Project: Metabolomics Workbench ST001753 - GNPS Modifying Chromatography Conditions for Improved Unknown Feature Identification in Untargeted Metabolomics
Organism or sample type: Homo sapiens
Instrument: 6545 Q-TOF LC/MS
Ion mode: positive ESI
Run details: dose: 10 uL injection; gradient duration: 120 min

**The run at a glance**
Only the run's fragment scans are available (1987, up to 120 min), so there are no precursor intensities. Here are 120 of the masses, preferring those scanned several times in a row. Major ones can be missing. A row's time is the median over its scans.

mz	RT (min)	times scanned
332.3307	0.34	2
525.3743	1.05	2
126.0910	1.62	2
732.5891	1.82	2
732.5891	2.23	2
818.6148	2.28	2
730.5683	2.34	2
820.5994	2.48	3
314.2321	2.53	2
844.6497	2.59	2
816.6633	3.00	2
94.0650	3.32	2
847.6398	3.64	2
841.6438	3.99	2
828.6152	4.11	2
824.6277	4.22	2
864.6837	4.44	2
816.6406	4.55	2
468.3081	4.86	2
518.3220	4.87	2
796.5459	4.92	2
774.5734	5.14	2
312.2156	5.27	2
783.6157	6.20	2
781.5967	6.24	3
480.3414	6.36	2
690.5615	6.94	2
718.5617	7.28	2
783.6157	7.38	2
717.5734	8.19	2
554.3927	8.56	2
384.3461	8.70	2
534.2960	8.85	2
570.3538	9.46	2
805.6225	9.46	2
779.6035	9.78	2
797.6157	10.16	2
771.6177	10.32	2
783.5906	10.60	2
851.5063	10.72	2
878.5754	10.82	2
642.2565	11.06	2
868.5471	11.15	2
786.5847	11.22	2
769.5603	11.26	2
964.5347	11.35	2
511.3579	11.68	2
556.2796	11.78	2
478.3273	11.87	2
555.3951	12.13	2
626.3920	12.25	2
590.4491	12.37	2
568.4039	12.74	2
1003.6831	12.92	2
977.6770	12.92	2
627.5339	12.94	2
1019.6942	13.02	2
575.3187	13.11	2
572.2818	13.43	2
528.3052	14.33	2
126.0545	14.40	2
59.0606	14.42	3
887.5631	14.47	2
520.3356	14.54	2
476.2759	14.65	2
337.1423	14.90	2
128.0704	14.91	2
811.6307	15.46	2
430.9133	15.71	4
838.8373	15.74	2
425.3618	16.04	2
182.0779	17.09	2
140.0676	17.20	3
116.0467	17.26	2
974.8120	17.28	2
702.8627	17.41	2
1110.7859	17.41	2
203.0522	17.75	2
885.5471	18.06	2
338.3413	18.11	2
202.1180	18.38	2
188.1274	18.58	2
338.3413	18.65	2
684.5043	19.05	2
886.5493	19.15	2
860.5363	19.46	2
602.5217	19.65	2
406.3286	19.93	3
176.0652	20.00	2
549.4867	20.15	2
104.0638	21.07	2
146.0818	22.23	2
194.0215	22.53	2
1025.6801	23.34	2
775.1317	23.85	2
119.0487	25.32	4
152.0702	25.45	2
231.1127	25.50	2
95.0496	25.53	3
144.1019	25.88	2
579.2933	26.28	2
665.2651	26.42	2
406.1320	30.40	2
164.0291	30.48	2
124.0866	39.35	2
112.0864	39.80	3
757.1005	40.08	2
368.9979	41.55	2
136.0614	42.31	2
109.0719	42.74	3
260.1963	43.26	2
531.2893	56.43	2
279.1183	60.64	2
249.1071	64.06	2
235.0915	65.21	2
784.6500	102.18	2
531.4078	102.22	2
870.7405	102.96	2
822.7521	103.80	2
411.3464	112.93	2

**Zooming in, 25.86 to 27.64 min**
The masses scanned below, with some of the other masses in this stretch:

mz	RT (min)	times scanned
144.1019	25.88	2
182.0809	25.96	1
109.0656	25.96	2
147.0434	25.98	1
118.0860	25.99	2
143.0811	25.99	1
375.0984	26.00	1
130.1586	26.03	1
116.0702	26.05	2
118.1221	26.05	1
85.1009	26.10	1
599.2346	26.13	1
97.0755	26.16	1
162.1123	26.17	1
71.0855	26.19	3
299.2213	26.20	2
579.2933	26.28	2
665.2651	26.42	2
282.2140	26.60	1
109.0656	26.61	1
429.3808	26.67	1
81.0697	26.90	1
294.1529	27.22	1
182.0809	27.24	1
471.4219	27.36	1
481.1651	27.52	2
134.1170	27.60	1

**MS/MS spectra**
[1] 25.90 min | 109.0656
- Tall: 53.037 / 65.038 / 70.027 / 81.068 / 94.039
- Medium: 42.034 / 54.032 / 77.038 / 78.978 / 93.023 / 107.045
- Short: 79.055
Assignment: Small ions: 77.038 C6H5+, 65.038 C5H5+, 42.034 C2H4N+.

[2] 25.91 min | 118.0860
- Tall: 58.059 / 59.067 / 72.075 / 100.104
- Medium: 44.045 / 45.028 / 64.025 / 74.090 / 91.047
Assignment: The ion is C5H12NO2+. Much of the strong signal is not assigned to this ion.

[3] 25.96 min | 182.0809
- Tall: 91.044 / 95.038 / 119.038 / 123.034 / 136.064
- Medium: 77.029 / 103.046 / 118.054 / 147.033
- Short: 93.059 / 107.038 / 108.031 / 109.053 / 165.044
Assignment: The ion is C9H12NO3+. Much of the strong signal is not assigned to this ion.

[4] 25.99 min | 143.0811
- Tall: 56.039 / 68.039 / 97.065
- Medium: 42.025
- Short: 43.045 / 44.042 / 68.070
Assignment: Ion C6H11N2O2+, likely [M+H]+ of C6H10N2O2; structure open.

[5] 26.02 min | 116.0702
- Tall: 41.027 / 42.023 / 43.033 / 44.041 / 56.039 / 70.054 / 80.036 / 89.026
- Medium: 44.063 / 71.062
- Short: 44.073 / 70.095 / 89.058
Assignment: Ion C5H10NO2+, likely [M+H]+ of C5H9NO2; structure open. Much of the strong signal is not assigned to this ion.

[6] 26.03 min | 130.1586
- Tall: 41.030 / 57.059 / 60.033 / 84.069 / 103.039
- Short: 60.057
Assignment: Ion formula probably C8H20N+. Much of the strong signal is not assigned to this ion.

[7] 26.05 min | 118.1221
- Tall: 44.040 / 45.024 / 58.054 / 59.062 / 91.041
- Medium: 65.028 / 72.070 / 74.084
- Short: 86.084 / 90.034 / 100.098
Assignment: Ion formula probably C6H16NO+. Much of the strong signal is not assigned to this ion.

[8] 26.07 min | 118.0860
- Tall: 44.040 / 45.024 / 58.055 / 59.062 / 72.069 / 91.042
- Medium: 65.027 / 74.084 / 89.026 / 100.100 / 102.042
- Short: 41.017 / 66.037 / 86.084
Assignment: The ion is C5H12NO2+. Much of the strong signal is not assigned to this ion.

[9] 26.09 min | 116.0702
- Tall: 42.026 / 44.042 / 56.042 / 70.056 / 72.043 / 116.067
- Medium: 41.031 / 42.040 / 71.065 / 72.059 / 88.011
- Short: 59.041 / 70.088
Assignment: The ion is C5H10NO2+. A better scan would help confirm this. Much of the strong signal is not assigned to this ion.

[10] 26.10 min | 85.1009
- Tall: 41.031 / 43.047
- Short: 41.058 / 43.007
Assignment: The ion is C6H13+. Much of the strong signal is not assigned to this ion.

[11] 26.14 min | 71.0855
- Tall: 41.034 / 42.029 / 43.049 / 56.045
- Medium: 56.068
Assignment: The ion is C5H11+. Much of the strong signal is not assigned to this ion.

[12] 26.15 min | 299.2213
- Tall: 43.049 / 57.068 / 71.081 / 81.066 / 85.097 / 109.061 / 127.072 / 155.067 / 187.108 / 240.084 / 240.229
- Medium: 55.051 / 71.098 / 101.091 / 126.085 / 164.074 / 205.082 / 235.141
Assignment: The ion is C17H31O4+. A better scan would help confirm this. Much of the strong signal is not assigned to this ion.

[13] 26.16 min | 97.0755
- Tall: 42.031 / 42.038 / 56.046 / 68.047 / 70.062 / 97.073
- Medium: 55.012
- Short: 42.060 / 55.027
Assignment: Ion formula probably C5H9N2+. May be an in-source fragment. Much of the strong signal is not assigned to this ion.

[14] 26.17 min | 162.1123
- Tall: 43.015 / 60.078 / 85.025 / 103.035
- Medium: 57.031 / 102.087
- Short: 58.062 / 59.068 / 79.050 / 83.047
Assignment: Ion formula probably C7H16NO3+. The call may need more than this one scan. Much of the strong signal is not assigned to this ion.

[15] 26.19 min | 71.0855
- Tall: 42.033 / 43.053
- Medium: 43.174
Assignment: The ion is C5H11+. Confidence 1.00.
Peaks:
43.053 = C3H7+ (loss of C2H4)

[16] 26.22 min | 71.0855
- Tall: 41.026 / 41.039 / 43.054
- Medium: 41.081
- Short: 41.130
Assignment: The ion is C5H11+. Confidence 0.97.
Peaks:
41.039 = C3H5+ (loss of C2H6)
43.054 = C3H7+ (loss of C2H4)

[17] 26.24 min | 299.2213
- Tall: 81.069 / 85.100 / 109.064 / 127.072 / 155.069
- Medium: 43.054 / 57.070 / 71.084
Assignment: Ion C17H31O4+, likely [M+H]+ of C17H30O4; structure open. Confidence 0.99.
Structure candidates for C17H30O4 [M+H]+, most likely first:
2-(7-methyloctoxycarbonyl)cyclohexane-1-carboxylic acid, CC(C)CCCCCCOC(=O)C1CCCCC1C(=O)O (in silico): 0.07
Mono-isononyl-cyclohexane-1,2-dicarboxylate, CCCCC(C)CCCOC(=O)C1CCCCC1C(=O)O: 0.05
none of these: 0.88
Peaks:
43.054 = C3H7+
57.070 = C4H9+
81.069 = C6H9+
85.100 = C6H13+
109.064 = C7H9O+
155.069 = C8H11O3+

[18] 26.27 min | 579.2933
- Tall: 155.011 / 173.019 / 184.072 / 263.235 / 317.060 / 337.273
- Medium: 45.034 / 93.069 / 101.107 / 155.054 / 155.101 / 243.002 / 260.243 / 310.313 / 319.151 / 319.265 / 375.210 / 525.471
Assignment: Probably LPI 18:2, C27H49O12P, as [M+H-H2O]+. Confidence 0.75.
Peaks:
45.034 = C2H5O+
93.069 = C7H9+
155.011 = C3H8O5P+
319.151 = C11H28O8P+
319.265 = C21H35O2+
337.273 = C21H37O3+

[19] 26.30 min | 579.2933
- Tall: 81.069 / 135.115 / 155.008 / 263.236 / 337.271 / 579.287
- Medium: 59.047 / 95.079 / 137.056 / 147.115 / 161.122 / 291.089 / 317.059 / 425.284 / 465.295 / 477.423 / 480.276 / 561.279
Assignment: Ion formula probably C27H48O11P+. A better scan would help confirm this.

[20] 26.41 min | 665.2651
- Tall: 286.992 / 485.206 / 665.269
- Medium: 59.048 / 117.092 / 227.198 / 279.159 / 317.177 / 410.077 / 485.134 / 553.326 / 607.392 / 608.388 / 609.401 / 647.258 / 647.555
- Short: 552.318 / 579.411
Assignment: Mass differences fit H2O to 647.258, C6H12O6 to 485.206. Small ions: 117.092 C6H13O2+.

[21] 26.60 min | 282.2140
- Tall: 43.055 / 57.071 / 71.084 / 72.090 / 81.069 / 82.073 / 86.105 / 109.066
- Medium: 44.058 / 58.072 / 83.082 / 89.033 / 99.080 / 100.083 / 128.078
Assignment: Small ions: 81.069 C6H9+, 43.055 C3H7+.

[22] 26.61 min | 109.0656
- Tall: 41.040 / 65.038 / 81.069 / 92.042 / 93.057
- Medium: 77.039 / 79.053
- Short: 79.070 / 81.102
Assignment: Mass differences fit CH4O to 77.039. Small ions: 77.039 C6H5+, 65.038 C5H5+, 41.040 C3H5+.

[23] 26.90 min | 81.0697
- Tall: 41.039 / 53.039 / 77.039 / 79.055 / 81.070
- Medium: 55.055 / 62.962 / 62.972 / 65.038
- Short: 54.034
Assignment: Ion formula probably C6H9+. Confidence 0.73.
Peaks:
41.039 = C3H5+ (loss of C3H4)
53.039 = C4H5+ (loss of C2H4)
55.055 = C4H7+ (loss of C2H2)
65.038 = C5H5+ (loss of CH4)
81.070 = C6H9+ precursor

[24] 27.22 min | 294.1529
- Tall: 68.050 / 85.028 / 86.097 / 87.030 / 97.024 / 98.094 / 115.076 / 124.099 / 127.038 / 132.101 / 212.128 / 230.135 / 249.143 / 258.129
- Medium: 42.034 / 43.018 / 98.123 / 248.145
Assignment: Ion formula probably C12H24NO7+.

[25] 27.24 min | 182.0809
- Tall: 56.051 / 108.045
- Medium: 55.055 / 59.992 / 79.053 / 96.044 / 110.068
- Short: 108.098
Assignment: Ion C9H12NO3+, likely [M+H]+ of C9H11NO3; structure open. Confidence 0.96.
Peaks:
55.055 = C4H7+
79.053 = C6H7+
96.044 = C5H6NO+ (loss of C4H6O2)
108.045 = C6H6NO+ (loss of C3H6O2)

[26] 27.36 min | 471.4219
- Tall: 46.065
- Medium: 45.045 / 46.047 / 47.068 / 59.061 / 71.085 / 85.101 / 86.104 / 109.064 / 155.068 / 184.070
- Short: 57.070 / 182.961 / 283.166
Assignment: Small ions: 85.101 C6H13+, 71.085 C5H11+, 59.061 C2H7N2+, 46.065 C2H8N+.

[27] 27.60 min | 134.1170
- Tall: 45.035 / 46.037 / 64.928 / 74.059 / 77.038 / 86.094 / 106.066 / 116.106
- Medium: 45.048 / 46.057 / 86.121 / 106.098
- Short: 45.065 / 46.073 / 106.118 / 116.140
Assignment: Ion C6H16NO2+, likely [M+H]+ of C6H15NO2; structure open. Much of the strong signal is not assigned to this ion.

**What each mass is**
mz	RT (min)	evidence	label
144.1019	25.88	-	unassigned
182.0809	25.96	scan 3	probably C9H12NO3+ (the spectrum may be mixed)
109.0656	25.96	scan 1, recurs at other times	unassigned (perhaps background, or a peak's tail)
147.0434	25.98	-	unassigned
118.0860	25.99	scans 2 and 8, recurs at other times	probably C5H12NO2+ (the spectrum may be mixed) (perhaps background, or a peak's tail)
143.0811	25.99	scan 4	probably C6H10N2O2 [M+H]+
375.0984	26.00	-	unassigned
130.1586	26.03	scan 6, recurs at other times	tentatively C8H20N+ (the spectrum may be mixed) (perhaps background, or a peak's tail)
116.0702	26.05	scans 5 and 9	probably C5H9NO2 [M+H]+ (the spectrum may be mixed)
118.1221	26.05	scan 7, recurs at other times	tentatively C6H16NO+ (the spectrum may be mixed) (perhaps background, or a peak's tail)
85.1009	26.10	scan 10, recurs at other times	probably C6H13+ (the spectrum may be mixed) (perhaps background, or a peak's tail)
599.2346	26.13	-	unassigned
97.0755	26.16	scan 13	tentatively C5H9N2+ (the spectrum may be mixed)
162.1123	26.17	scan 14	tentatively C7H16NO3+ (the spectrum may be mixed)
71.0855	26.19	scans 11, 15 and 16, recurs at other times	probably C5H11+ (the spectrum may be mixed) (perhaps background, or a peak's tail)
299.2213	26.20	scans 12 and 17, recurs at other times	probably C17H30O4 [M+H]+ (perhaps background, or a peak's tail)
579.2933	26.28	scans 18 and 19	likely LPI 18:2, C27H49O12P [M+H-H2O]+
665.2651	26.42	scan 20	unassigned
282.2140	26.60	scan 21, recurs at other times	unassigned (perhaps background, or a peak's tail)
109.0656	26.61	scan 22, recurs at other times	unassigned (perhaps background, or a peak's tail)
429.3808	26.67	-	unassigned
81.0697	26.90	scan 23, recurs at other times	tentatively C6H9+ (perhaps background, or a peak's tail)
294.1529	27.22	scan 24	tentatively C12H24NO7+
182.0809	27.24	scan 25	probably C9H11NO3 [M+H]+
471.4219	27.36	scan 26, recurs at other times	unassigned (perhaps background, or a peak's tail)
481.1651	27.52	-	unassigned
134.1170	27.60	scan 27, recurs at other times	probably C6H15NO2 [M+H]+ (the spectrum may be mixed) (perhaps background, or a peak's tail)